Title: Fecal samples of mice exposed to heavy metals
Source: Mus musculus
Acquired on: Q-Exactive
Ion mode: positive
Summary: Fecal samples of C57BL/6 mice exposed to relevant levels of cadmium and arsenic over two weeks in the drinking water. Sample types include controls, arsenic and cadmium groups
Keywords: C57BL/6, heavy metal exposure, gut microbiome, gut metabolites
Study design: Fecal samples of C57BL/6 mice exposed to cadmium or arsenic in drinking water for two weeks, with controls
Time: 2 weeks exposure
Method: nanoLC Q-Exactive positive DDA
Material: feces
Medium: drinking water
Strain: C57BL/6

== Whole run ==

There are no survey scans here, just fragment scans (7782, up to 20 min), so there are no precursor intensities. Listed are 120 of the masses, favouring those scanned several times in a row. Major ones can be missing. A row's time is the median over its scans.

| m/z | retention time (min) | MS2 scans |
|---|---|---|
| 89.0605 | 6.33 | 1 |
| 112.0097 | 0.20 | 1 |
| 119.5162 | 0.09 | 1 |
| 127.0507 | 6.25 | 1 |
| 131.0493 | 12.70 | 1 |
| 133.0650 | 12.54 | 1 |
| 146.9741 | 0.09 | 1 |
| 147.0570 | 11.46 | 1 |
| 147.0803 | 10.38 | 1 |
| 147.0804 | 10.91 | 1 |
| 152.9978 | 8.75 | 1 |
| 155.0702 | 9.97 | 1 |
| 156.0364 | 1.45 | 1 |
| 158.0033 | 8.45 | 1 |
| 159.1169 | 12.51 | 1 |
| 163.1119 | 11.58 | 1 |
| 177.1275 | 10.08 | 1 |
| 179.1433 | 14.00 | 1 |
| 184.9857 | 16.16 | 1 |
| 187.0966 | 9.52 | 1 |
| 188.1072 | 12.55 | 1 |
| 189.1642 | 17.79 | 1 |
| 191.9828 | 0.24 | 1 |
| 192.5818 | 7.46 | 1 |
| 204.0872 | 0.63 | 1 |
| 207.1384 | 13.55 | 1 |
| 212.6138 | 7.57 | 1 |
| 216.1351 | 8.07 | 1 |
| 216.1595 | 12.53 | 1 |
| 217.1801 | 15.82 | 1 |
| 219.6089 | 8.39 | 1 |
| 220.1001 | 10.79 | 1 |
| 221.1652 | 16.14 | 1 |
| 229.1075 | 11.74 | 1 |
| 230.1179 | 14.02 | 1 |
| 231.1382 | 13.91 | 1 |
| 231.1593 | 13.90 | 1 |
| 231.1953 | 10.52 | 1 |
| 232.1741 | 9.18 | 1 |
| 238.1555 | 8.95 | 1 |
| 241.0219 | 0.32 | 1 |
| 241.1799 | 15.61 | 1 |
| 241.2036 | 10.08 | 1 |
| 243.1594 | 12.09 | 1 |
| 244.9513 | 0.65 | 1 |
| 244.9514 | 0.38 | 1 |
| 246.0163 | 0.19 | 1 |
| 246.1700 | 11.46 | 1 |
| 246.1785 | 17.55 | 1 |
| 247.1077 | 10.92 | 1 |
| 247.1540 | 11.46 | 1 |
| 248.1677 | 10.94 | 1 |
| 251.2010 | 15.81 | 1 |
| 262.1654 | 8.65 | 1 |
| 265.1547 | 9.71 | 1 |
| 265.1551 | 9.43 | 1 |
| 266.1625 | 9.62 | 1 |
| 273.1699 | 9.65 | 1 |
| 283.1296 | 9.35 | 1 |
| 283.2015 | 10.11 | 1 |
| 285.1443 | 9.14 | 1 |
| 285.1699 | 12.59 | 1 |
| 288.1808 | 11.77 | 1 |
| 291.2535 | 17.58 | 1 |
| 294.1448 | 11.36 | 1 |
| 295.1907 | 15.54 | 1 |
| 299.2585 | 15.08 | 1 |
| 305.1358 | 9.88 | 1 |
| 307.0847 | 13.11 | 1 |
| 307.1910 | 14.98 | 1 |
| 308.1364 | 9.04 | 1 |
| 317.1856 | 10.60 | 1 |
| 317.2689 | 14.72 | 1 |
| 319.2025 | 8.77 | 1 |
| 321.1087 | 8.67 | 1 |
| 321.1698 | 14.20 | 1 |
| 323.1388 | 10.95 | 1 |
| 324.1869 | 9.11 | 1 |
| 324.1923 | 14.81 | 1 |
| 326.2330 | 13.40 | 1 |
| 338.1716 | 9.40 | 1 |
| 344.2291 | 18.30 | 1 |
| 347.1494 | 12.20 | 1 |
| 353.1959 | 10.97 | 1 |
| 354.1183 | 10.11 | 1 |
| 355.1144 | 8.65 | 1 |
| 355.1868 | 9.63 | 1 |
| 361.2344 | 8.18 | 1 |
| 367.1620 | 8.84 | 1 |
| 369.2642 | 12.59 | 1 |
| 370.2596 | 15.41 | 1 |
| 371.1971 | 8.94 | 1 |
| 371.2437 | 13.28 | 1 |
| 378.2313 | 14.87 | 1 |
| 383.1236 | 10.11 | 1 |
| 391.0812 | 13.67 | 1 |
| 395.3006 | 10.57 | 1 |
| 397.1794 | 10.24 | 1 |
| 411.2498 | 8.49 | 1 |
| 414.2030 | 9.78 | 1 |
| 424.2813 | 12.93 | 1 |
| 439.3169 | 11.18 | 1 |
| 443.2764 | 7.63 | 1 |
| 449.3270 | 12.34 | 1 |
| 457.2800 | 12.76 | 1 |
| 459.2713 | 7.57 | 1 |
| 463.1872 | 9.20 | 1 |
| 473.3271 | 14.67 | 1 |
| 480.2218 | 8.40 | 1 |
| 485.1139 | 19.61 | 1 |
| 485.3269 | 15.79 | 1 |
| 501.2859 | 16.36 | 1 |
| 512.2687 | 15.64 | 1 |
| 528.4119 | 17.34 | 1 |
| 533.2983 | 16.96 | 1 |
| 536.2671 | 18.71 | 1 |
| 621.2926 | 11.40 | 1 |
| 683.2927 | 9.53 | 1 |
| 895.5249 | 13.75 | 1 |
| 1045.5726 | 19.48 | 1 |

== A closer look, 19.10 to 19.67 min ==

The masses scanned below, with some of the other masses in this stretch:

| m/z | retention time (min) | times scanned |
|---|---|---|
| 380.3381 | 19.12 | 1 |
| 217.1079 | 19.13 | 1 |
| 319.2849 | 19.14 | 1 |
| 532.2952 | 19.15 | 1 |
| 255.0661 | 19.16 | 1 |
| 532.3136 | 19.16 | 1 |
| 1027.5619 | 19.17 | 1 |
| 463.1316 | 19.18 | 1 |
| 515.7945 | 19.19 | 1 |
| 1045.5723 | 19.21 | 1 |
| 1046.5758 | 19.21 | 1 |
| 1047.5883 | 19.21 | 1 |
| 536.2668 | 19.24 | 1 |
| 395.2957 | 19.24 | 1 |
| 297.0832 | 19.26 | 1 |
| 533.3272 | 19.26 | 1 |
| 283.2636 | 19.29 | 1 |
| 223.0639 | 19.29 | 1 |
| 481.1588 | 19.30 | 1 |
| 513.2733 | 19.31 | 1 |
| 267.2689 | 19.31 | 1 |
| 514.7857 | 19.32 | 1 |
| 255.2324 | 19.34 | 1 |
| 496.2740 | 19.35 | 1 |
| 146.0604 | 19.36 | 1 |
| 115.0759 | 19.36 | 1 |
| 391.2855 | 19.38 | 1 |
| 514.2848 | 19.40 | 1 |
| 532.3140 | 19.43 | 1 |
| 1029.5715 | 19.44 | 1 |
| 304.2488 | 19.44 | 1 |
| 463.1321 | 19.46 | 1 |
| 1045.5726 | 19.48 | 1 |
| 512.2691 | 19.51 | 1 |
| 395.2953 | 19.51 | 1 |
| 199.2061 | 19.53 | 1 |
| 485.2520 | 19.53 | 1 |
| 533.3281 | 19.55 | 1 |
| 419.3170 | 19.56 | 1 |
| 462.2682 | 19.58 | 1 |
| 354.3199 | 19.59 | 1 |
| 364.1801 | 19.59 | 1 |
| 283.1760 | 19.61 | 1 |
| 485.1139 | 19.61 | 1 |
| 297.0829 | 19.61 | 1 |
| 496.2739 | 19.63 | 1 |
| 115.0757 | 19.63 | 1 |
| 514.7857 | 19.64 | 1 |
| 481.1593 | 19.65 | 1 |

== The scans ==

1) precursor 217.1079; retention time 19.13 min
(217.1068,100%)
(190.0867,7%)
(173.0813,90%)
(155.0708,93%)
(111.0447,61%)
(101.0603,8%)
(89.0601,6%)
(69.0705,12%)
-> [M+H]+ of C10H16O5; best candidate, uncertain: Lactone G (AA-DEG), O=C1CCCCC(=O)OCCOCCO1. (p = 0.66).
Fragment ions: m/z 69.0705 C5H9+; m/z 89.0601 C4H9O2+; m/z 101.0603 C5H9O2+; m/z 111.0447 C6H7O2+; m/z 155.0708 C8H11O3+ (C2H6O2 lost); m/z 173.0813 C8H13O4+ (C2H4O lost); m/z 217.1068 C10H17O5+ (precursor)
Possible structures (probability): Lactone G (AA-DEG), O=C1CCCCC(=O)OCCOCCO1 as [M+H]+ 0.66; bis(2-hydroxyethyl) hexanedioate, O=C(CCCCC(=O)OCCO)OCCO as [M+H-H2O]+ 0.07; 6-[2-(2-hydroxyethoxy)ethoxy]-6-oxohexanoic acid, O=C(O)CCCCC(=O)OCCOCCO as [M+H-H2O]+ 0.06; something else 0.21

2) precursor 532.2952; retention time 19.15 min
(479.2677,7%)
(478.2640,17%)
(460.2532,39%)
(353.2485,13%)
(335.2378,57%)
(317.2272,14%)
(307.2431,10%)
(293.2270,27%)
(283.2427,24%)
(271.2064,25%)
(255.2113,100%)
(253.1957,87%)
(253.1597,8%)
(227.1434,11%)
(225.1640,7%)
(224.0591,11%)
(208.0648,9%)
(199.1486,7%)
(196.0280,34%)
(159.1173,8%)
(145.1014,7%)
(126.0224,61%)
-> Ion C26H46NO8S+, likely [M+H]+ of C26H45NO8S; structure open. (p = 0.99).
Fragment ions: m/z 126.0224 C2H8NO3S+; m/z 145.1014 C11H13+; m/z 159.1173 C12H15+; m/z 196.0280 C5H10NO5S+; m/z 199.1486 C15H19+; m/z 208.0648 C7H14NO4S+; m/z 224.0591 C7H14NO5S+; m/z 225.1640 C17H21+; m/z 227.1434 C16H19O+; m/z 253.1597 C18H21O+; m/z 253.1957 C19H25+; m/z 255.2113 C19H27+; m/z 271.2064 C19H27O+; m/z 283.2427 C21H31+; m/z 307.2431 C23H31+; m/z 317.2272 C24H29+; m/z 335.2378 C24H31O+; m/z 353.2485 C24H33O2+; m/z 460.2532 C26H38NO4S+; m/z 478.2640 C26H40NO5S+ (3 H2O lost)

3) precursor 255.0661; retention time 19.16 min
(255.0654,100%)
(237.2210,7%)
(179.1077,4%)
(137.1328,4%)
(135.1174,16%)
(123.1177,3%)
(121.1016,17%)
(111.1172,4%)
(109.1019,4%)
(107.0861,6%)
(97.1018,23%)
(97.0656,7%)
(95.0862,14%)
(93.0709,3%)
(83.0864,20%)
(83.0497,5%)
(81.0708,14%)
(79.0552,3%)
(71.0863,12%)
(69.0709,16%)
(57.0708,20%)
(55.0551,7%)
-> By mass alone: 97.0656 C6H9O+, 83.0497 C5H7O+, 71.0863 C5H11+, 69.0709 C5H9+, 57.0708 C4H9+, 55.0551 C4H7+.

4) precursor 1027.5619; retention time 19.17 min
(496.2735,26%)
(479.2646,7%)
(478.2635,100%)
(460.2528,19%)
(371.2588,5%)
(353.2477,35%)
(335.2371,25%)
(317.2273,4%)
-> The ion is C52H87N2O14S2+. (p = 0.97).
Fragment ions: m/z 371.2588 C24H35O3+; m/z 460.2528 C26H38NO4S+
Possible structures for C26H43NO7S [2M+H]+ (probability): 7-oxo-taurodeoxycholate, CC(CCC(=O)NCCS(=O)(=O)O)C1CCC2C3C(=O)CC4CC(O)CCC4(C)C3CC(O)C12C 0.18; something else 0.82

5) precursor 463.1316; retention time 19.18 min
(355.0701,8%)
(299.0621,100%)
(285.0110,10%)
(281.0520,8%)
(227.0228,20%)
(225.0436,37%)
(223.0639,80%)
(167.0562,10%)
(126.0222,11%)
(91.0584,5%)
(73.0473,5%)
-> Likely siloxane background ion. (p = 0.92)

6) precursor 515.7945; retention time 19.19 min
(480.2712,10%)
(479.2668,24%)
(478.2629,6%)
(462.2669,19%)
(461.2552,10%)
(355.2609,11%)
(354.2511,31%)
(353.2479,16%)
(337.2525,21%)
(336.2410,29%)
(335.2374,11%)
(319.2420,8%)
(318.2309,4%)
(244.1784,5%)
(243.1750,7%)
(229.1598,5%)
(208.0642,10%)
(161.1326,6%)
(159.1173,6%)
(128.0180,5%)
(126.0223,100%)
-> By mass alone: 161.1326 C12H17+, 159.1173 C12H15+.

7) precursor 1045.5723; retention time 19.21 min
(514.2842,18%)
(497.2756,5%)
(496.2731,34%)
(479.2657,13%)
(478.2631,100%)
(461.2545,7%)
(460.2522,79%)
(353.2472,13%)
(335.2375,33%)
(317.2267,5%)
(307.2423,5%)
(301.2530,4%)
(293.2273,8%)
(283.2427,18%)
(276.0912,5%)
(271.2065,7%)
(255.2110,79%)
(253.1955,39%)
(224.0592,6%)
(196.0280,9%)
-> Best ion formula, uncertain: C52H89N2O15S2+. Another ion of the same compound would help confirm this. (p = 0.90).
Fragment ions: m/z 196.0280 C5H10NO5S+; m/z 224.0592 C7H14NO5S+; m/z 253.1955 C19H25+; m/z 255.2110 C19H27+; m/z 271.2065 C19H27O+; m/z 276.0912 C11H18NO5S+; m/z 283.2427 C21H31+; m/z 301.2530 C21H33O+; m/z 353.2472 C16H37N2O4S+

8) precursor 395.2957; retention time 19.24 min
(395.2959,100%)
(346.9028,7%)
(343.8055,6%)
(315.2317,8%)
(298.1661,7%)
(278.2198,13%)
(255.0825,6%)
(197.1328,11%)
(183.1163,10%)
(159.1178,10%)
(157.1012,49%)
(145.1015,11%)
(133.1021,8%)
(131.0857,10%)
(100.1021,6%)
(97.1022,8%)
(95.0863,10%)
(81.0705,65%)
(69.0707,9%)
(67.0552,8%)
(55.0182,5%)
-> Formula candidates: C27H39O2+ 0.69. If C27H39O2+: fragments: 197.1328 C15H17+, 159.1178 C12H15+, 157.1012 C12H13+, 145.1015 C11H13+, 133.1021 C10H13+, 131.0857 C10H11+, 97.1022 C7H13+, 95.0863 C7H11+, 81.0705 C6H9+, 69.0707 C5H9+, 67.0552 C5H7+, 55.0182 C3H3O+.

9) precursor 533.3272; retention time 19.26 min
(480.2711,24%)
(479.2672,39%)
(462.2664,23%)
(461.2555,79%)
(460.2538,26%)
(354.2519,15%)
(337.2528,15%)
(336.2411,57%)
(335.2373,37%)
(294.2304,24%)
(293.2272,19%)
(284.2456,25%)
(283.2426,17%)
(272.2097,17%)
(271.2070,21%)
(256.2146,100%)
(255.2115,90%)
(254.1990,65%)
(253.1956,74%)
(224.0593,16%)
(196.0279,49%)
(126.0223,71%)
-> Best ion formula, uncertain: C26H49N2O7S+. This spectrum alone may not be enough to confirm it. (p = 0.55).
Fragment ions: m/z 126.0223 C2H8NO3S+; m/z 196.0279 C5H10NO5S+; m/z 224.0593 C7H14NO5S+; m/z 253.1956 C19H25+; m/z 255.2115 C19H27+; m/z 271.2070 C19H27O+; m/z 283.2426 C21H31+; m/z 294.2304 C17H30N2O2+•; m/z 336.2411 C19H32N2O3+•; m/z 354.2519 C16H36NO7+
Possible structures for C26H45NO7S [M+NH4]+ (probability): taurohyocholic acid, CC(CCC(=O)NCCS(=O)(=O)O)C1CCC2C3C(O)C(O)C4CC(O)CCC4(C)C3CCC12C 0.12; something else 0.88

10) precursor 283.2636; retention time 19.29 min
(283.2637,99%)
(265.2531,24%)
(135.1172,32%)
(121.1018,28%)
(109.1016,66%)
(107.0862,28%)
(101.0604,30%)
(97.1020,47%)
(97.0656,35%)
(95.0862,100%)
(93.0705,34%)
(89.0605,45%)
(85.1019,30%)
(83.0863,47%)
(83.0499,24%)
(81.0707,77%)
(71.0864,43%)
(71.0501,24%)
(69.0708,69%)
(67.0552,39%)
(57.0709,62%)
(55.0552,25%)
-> Ion C18H35O2+, likely [M+H]+ of C18H34O2; structure open. (p = 0.82).
Fragment ions: m/z 55.0552 C4H7+; m/z 57.0709 C4H9+; m/z 67.0552 C5H7+; m/z 69.0708 C5H9+; m/z 71.0501 C4H7O+; m/z 71.0864 C5H11+; m/z 81.0707 C6H9+; m/z 83.0499 C5H7O+; m/z 83.0863 C6H11+; m/z 85.1019 C6H13+; m/z 93.0705 C7H9+; m/z 95.0862 C7H11+; m/z 97.0656 C6H9O+; m/z 97.1020 C7H13+; m/z 101.0604 C5H9O2+; m/z 107.0862 C8H11+; m/z 109.1016 C8H13+; m/z 121.1018 C9H13+; m/z 135.1172 C10H15+; m/z 265.2531 C18H33O+ (H2O lost); m/z 283.2637 C18H35O2+ (precursor)

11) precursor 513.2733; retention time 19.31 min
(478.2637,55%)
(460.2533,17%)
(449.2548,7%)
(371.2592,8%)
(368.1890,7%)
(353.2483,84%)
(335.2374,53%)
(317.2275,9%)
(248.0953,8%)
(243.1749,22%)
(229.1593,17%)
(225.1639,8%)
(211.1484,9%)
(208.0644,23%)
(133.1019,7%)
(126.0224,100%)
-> By mass alone: 133.1019 C10H13+. Formula candidates: C32H37N2O4+ 0.10.

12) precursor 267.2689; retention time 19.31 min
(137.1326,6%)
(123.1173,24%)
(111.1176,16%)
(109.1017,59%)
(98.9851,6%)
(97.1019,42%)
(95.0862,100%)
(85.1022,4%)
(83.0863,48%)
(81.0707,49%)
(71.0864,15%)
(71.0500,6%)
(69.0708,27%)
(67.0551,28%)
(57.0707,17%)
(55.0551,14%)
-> Tentatively the lipid FOH 18:2 (C18H34O, [M+H]+). (p = 0.53).
Fragment ions: m/z 55.0551 C4H7+; m/z 57.0707 C4H9+; m/z 67.0551 C5H7+; m/z 69.0708 C5H9+; m/z 71.0500 C4H7O+; m/z 71.0864 C5H11+; m/z 81.0707 C6H9+; m/z 83.0863 C6H11+; m/z 85.1022 C6H13+; m/z 95.0862 C7H11+; m/z 97.1019 C7H13+; m/z 109.1017 C8H13+; m/z 111.1176 C8H15+; m/z 123.1173 C9H15+; m/z 137.1326 C10H17+

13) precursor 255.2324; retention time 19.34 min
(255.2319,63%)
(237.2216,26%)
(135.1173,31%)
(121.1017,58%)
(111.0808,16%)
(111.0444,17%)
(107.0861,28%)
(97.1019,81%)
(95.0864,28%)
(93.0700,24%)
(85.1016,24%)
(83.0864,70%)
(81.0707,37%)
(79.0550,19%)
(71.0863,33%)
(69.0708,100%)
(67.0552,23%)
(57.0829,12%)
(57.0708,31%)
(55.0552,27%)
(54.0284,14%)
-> The ion is C16H31O2+. (p = 1.00). Class: Fatty Acyls.
Fragment ions: m/z 55.0552 C4H7+; m/z 57.0708 C4H9+; m/z 67.0552 C5H7+; m/z 69.0708 C5H9+; m/z 71.0863 C5H11+; m/z 79.0550 C6H7+; m/z 81.0707 C6H9+; m/z 83.0864 C6H11+; m/z 85.1016 C6H13+; m/z 93.0700 C7H9+; m/z 95.0864 C7H11+; m/z 97.1019 C7H13+; m/z 107.0861 C8H11+; m/z 111.0808 C7H11O+; m/z 121.1017 C9H13+; m/z 135.1173 C10H15+; m/z 237.2216 C16H29O+ (H2O lost); m/z 255.2319 C16H31O2+ (precursor)

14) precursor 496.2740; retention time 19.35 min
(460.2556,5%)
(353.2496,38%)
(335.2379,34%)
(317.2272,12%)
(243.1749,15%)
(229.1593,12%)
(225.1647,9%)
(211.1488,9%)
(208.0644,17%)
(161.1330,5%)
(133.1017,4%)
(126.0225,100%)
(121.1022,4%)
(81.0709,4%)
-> Ion C26H42NO6S+, likely [M+H]+ of C26H41NO6S; structure open. (p = 0.81).
Fragment ions: m/z 81.0709 C6H9+; m/z 121.1022 C9H13+; m/z 126.0225 C2H8NO3S+; m/z 133.1017 C10H13+; m/z 161.1330 C12H17+; m/z 208.0644 C7H14NO4S+; m/z 211.1488 C16H19+; m/z 225.1647 C17H21+; m/z 229.1593 C16H21O+; m/z 243.1749 C17H23O+; m/z 317.2272 C24H29+; m/z 335.2379 C24H31O+; m/z 353.2496 C24H33O2+; m/z 460.2556 C26H38NO4S+ (2 H2O lost)

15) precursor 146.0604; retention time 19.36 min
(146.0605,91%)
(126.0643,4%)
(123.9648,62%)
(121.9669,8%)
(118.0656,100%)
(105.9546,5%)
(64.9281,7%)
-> The ion is C9H8NO+. A better scan would help confirm this. (p = 0.98).
Fragment ions: m/z 118.0656 C8H8N+ (CO lost); m/z 146.0605 C9H8NO+ (precursor)

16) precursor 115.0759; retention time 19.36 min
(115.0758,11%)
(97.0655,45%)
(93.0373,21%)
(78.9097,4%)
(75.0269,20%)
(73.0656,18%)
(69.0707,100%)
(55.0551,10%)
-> Ion C6H11O2+, likely [M+H]+ of C6H10O2; structure open. (p = 0.98).
Fragment ions: m/z 55.0551 C4H7+ (C2H4O2 lost); m/z 69.0707 C5H9+ (CH2O2 lost); m/z 73.0656 C4H9O+ (C2H2O lost); m/z 97.0655 C6H9O+ (H2O lost); m/z 115.0758 C6H11O2+ (precursor)
Possible structures for C6H10O2 [M+H]+ (probability): hex-4-enoic acid, CC=CCCC(=O)O 0.07; 4-methyl-4-pentenoic acid, C=C(C)CCC(=O)O 0.05; Hexane-2,5-dione, CC(=O)CCC(C)=O 0.05; something else 0.83

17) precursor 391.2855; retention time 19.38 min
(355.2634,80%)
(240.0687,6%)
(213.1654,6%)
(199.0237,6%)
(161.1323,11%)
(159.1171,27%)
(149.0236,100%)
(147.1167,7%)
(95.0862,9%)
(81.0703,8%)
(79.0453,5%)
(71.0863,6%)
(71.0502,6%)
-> Ion C24H39O4+, likely [M+H]+ of C24H38O4; structure open. (p = 0.70). Class: Steroids and steroid derivatives.
Fragment ions: m/z 71.0502 C4H7O+; m/z 71.0863 C5H11+; m/z 81.0703 C6H9+; m/z 95.0862 C7H11+; m/z 147.1167 C11H15+; m/z 149.0236 C8H5O3+; m/z 159.1171 C12H15+; m/z 161.1323 C12H17+; m/z 213.1654 C16H21+; m/z 355.2634 C24H35O2+ (2 H2O lost)
Possible structures for C24H38O4 [M+H]+ (probability): 3beta,7beta-Dihydroxychol-5-en-24-oic Acid, CC(CCC(=O)O)C1CCC2C3C(O)C=C4CC(O)CCC4(C)C3CCC12C 0.19; 3beta,6beta-Dihydroxychol-4-en-24-oic Acid, CC(CCC(=O)O)C1CCC2C3CC(O)C4=CC(O)CCC4(C)C3CCC12C 0.15; something else 0.66

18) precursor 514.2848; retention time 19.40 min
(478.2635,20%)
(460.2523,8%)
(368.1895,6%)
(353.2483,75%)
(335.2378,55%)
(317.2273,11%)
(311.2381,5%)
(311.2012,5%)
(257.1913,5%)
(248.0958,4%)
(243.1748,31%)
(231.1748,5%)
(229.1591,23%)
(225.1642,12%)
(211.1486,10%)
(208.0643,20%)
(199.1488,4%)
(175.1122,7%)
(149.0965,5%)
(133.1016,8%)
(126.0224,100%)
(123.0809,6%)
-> [M+H]+ of C26H43NO7S; probably CC(CCC(=O)NCCS(=O)(=O)O)C1CCC2C3C(O)CC4CC(=O)CCC4(C)C3CC(O)C12C or a near isomer. (p = 0.71).
Fragment ions: m/z 123.0809 C8H11O+; m/z 126.0224 C2H8NO3S+; m/z 133.1016 C10H13+; m/z 149.0965 C10H13O+; m/z 175.1122 C12H15O+; m/z 199.1488 C15H19+; m/z 208.0643 C7H14NO4S+; m/z 211.1486 C16H19+; m/z 225.1642 C17H21+; m/z 229.1591 C16H21O+; m/z 231.1748 C16H23O+; m/z 243.1748 C17H23O+; m/z 248.0958 C10H18NO4S+; m/z 257.1913 C18H25O+; m/z 311.2381 C22H31O+; m/z 317.2273 C24H29+; m/z 335.2378 C24H31O+; m/z 353.2483 C24H33O2+; m/z 368.1895 C19H30NO4S+; m/z 460.2523 C26H38NO4S+ (3 H2O lost); m/z 478.2635 C26H40NO5S+ (2 H2O lost)

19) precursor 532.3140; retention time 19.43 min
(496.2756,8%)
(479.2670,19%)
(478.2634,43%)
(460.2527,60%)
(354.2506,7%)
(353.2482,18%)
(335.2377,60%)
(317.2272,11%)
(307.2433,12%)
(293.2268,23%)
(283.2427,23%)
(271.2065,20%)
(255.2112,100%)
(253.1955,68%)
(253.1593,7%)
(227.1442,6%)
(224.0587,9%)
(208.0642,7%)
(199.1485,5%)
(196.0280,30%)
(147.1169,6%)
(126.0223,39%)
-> By mass alone: 147.1169 C11H15+.

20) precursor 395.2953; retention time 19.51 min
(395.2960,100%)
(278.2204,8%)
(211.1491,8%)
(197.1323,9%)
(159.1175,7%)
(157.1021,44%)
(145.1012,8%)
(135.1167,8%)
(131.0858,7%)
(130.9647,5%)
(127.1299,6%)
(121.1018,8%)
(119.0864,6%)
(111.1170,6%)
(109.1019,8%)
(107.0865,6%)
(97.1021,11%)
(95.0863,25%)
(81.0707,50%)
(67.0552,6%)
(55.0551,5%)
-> The ion is C27H39O2+. (p = 0.99).
Fragment ions: m/z 55.0551 C4H7+; m/z 67.0552 C5H7+; m/z 81.0707 C6H9+; m/z 95.0863 C7H11+; m/z 97.1021 C7H13+; m/z 107.0865 C8H11+; m/z 109.1019 C8H13+; m/z 111.1170 C8H15+; m/z 119.0864 C9H11+; m/z 121.1018 C9H13+; m/z 131.0858 C10H11+; m/z 135.1167 C10H15+; m/z 145.1012 C11H13+; m/z 157.1021 C12H13+; m/z 159.1175 C12H15+; m/z 211.1491 C16H19+; m/z 395.2960 C27H39O2+ (precursor)

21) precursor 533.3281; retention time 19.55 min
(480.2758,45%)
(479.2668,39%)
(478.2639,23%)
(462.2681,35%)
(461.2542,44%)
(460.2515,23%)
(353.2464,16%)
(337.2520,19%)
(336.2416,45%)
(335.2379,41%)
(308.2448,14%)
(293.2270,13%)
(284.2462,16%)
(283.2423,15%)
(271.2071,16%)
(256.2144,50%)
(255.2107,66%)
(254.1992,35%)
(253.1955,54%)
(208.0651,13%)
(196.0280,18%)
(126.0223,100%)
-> Best ion formula, uncertain: C26H49N2O7S+. This spectrum alone may not be enough to confirm it. (p = 0.59).
Fragment ions: m/z 126.0223 C2H8NO3S+; m/z 196.0280 C5H10NO5S+; m/z 208.0651 C7H14NO4S+; m/z 253.1955 C19H25+; m/z 255.2107 C19H27+; m/z 271.2071 C19H27O+; m/z 283.2423 C21H31+; m/z 308.2448 C15H34NO5+; m/z 336.2416 C19H32N2O3+•; m/z 337.2520 C16H37N2O3S+; m/z 353.2464 C19H33N2O4+; m/z 460.2515 C23H40O7S+•; m/z 462.2681 C26H40NO4S+
Possible structures for C26H45NO7S [M+NH4]+ (probability): taurohyocholic acid, CC(CCC(=O)NCCS(=O)(=O)O)C1CCC2C3C(O)C(O)C4CC(O)CCC4(C)C3CCC12C 0.15; CC(CCC(=O)NCCS(=O)(=O)O)C1CCC2C3(O)CCC4CC(O)CCC4(C)C3CC(O)C12C 0.03; something else 0.82

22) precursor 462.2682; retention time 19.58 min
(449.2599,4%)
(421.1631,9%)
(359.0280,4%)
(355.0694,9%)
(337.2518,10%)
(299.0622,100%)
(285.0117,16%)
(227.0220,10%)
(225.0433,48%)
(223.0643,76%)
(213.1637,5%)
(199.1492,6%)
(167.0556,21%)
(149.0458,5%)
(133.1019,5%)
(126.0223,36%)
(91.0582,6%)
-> Likely siloxane background ion. (p = 0.95)

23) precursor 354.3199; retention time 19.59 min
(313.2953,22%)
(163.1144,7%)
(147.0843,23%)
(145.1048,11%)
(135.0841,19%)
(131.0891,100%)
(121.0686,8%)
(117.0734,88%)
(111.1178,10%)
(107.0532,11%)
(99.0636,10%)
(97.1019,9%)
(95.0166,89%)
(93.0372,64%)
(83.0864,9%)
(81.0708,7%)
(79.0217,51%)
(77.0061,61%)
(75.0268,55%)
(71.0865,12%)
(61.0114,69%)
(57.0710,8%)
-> By mass alone: 111.1178 C8H15+, 97.1019 C7H13+, 83.0864 C6H11+, 81.0708 C6H9+, 71.0865 C5H11+.

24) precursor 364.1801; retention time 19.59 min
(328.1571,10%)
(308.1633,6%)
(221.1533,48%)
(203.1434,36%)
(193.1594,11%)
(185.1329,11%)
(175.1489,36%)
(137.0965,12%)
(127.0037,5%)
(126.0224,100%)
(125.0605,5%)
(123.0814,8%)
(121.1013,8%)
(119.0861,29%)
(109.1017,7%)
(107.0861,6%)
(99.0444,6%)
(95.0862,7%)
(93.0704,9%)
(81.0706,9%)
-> Best ion formula, uncertain: C16H30NO6S+. (p = 0.51).
Fragment ions: m/z 81.0706 C6H9+; m/z 93.0704 C7H9+; m/z 95.0862 C7H11+; m/z 99.0444 C5H7O2+; m/z 107.0861 C8H11+; m/z 109.1017 C8H13+; m/z 119.0861 C9H11+; m/z 121.1013 C9H13+; m/z 123.0814 C8H11O+; m/z 125.0605 C7H9O2+; m/z 126.0224 C2H8NO3S+; m/z 127.0037 C5H3O4+; m/z 137.0965 C9H13O+; m/z 175.1489 C13H19+; m/z 185.1329 C14H17+; m/z 193.1594 C13H21O+; m/z 203.1434 C14H19O+

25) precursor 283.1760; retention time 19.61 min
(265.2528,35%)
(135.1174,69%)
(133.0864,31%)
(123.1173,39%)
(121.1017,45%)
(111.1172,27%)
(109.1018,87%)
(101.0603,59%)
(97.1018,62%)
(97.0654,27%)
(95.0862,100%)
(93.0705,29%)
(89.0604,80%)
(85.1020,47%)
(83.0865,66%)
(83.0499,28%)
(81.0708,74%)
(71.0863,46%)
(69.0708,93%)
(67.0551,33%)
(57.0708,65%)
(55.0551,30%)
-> Ion C12H27O7+, likely [M+H]+ of C12H26O7; structure open. (p = 0.76).
Fragment ions: m/z 55.0551 C4H7+; m/z 57.0708 C4H9+; m/z 67.0551 C5H7+; m/z 69.0708 C5H9+; m/z 71.0863 C5H11+; m/z 81.0708 C6H9+; m/z 83.0499 C5H7O+; m/z 83.0865 C6H11+; m/z 85.1020 C6H13+; m/z 89.0604 C4H9O2+; m/z 93.0705 C7H9+; m/z 95.0862 C7H11+; m/z 97.0654 C6H9O+; m/z 97.1018 C7H13+; m/z 101.0603 C5H9O2+; m/z 109.1018 C8H13+; m/z 111.1172 C8H15+; m/z 121.1017 C9H13+; m/z 123.1173 C9H15+; m/z 133.0864 C6H13O3+; m/z 135.1174 C10H15+
Possible structures for C12H26O7 [M+H]+ (probability): Hexaethylene glycol, OCCOCCOCCOCCOCCOCCO 0.29; something else 0.71

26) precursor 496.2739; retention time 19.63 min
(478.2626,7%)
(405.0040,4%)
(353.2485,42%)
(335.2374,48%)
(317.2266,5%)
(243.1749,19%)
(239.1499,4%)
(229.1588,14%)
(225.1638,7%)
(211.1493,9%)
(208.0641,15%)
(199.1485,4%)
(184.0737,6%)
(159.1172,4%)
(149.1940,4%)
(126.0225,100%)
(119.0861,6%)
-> [M+H-H2O]+ of C26H43NO7S; probably CC(CCC(=O)NCCS(=O)(=O)O)C1CCC2C3C(O)CC4CC(=O)CCC4(C)C3CC(O)C12C or a near isomer. (p = 0.79).
Fragment ions: m/z 119.0861 C9H11+; m/z 126.0225 C2H8NO3S+; m/z 159.1172 C12H15+; m/z 199.1485 C15H19+; m/z 208.0641 C7H14NO4S+; m/z 211.1493 C16H19+; m/z 225.1638 C17H21+; m/z 229.1588 C16H21O+; m/z 239.1499 C10H23O6+; m/z 243.1749 C17H23O+; m/z 317.2266 C24H29+; m/z 335.2374 C24H31O+; m/z 353.2485 C24H33O2+; m/z 478.2626 C26H40NO5S+ (H2O lost)
Possible structures (probability): CC(CCC(=O)NCCS(=O)(=O)O)C1CCC2C3C(O)CC4CC(=O)CCC4(C)C3CC(O)C12C as [M+H-H2O]+ 0.19; CC(CCC(=O)NCCS(=O)(=O)O)C1CCC2C3CCC4CC(=O)CCC4(C)C3=CC(O)C12C as [M+H]+ (in silico) 0.11; something else 0.70

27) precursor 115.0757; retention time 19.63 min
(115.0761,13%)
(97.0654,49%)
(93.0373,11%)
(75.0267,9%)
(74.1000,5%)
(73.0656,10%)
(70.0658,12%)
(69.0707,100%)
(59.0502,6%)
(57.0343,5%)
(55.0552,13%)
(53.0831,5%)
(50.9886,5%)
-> Mass differences fit H2O to 97.0654, C2H2O to 73.0656, CH2O2 to 69.0707, C2H4O2 to 55.0552. By mass alone: 97.0654 C6H9O+, 73.0656 C4H9O+, 70.0658 C4H8N+, 69.0707 C5H9+, 57.0343 C3H5O+, 55.0552 C4H7+.

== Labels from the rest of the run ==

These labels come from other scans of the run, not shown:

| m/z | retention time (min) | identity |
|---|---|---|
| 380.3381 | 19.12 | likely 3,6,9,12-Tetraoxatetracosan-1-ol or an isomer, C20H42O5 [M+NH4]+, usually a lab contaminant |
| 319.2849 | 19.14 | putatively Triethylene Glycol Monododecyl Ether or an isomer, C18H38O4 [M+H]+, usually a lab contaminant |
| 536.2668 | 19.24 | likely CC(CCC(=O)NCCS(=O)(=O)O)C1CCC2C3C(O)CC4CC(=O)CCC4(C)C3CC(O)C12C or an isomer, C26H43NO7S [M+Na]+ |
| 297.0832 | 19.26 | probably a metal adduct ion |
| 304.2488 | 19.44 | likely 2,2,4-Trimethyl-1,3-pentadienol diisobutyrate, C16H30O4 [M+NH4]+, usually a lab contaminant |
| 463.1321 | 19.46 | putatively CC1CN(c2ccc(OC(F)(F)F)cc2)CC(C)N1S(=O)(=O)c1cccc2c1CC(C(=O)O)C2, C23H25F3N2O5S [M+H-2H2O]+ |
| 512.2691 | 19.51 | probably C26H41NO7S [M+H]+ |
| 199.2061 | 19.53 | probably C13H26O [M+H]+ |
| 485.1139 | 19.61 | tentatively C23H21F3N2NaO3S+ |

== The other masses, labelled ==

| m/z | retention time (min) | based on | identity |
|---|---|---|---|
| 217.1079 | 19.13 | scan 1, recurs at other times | tentatively Lactone G (AA-DEG), C10H16O5 [M+H]+, usually a lab contaminant (perhaps background, or a peak's tail) |
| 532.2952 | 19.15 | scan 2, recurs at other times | probably C26H45NO8S [M+H]+ (perhaps background, or a peak's tail) |
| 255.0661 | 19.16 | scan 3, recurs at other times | not assigned (perhaps background, or a peak's tail) |
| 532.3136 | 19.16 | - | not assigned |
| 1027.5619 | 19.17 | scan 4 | C52H87N2O14S2+ |
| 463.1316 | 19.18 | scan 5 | probably a siloxane background ion |
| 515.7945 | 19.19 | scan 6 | not assigned |
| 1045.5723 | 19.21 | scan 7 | tentatively C52H89N2O15S2+ |
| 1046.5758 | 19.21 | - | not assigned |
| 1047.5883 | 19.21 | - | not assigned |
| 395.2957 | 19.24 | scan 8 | not assigned |
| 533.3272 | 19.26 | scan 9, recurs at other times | tentatively C26H49N2O7S+ (perhaps background, or a peak's tail) |
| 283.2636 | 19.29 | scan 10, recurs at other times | probably C18H34O2 [M+H]+ (perhaps background, or a peak's tail) |
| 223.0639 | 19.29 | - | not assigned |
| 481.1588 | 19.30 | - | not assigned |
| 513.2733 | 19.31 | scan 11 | not assigned |
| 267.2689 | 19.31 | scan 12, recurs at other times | tentatively FOH 18:2, C18H34O [M+H]+ (perhaps background, or a peak's tail) |
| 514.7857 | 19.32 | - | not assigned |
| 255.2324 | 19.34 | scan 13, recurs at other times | C16H31O2+ (perhaps background, or a peak's tail) |
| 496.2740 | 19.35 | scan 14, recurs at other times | probably C26H41NO6S [M+H]+ (perhaps background, or a peak's tail) |
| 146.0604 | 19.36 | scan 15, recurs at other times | probably C9H8NO+ (perhaps background, or a peak's tail) |
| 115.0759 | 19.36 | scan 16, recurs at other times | probably C6H10O2 [M+H]+ (perhaps background, or a peak's tail) |
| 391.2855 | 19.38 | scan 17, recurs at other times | probably C24H38O4 [M+H]+ (perhaps background, or a peak's tail) |
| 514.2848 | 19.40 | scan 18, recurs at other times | likely CC(CCC(=O)NCCS(=O)(=O)O)C1CCC2C3C(O)CC4CC(=O)CCC4(C)C3CC(O)C12C or an isomer, C26H43NO7S [M+H]+ (perhaps background, or a peak's tail) |
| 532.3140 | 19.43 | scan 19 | not assigned |
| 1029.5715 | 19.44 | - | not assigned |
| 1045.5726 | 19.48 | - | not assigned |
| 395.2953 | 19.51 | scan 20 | C27H39O2+ |
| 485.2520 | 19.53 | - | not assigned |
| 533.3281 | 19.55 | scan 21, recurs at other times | tentatively C26H49N2O7S+ (perhaps background, or a peak's tail) |
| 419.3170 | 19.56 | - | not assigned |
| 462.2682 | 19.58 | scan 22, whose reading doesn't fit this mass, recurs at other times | not assigned (perhaps background, or a peak's tail) |
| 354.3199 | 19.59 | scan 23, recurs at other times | not assigned (perhaps background, or a peak's tail) |
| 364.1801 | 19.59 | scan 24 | tentatively C16H30NO6S+ |
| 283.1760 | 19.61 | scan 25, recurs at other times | probably C12H26O7 [M+H]+ (perhaps background, or a peak's tail) |
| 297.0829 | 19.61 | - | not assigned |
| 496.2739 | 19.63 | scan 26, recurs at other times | likely CC(CCC(=O)NCCS(=O)(=O)O)C1CCC2C3C(O)CC4CC(=O)CCC4(C)C3CC(O)C12C or an isomer, C26H43NO7S [M+H-H2O]+ (perhaps background, or a peak's tail) |
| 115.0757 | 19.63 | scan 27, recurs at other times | not assigned (perhaps background, or a peak's tail) |
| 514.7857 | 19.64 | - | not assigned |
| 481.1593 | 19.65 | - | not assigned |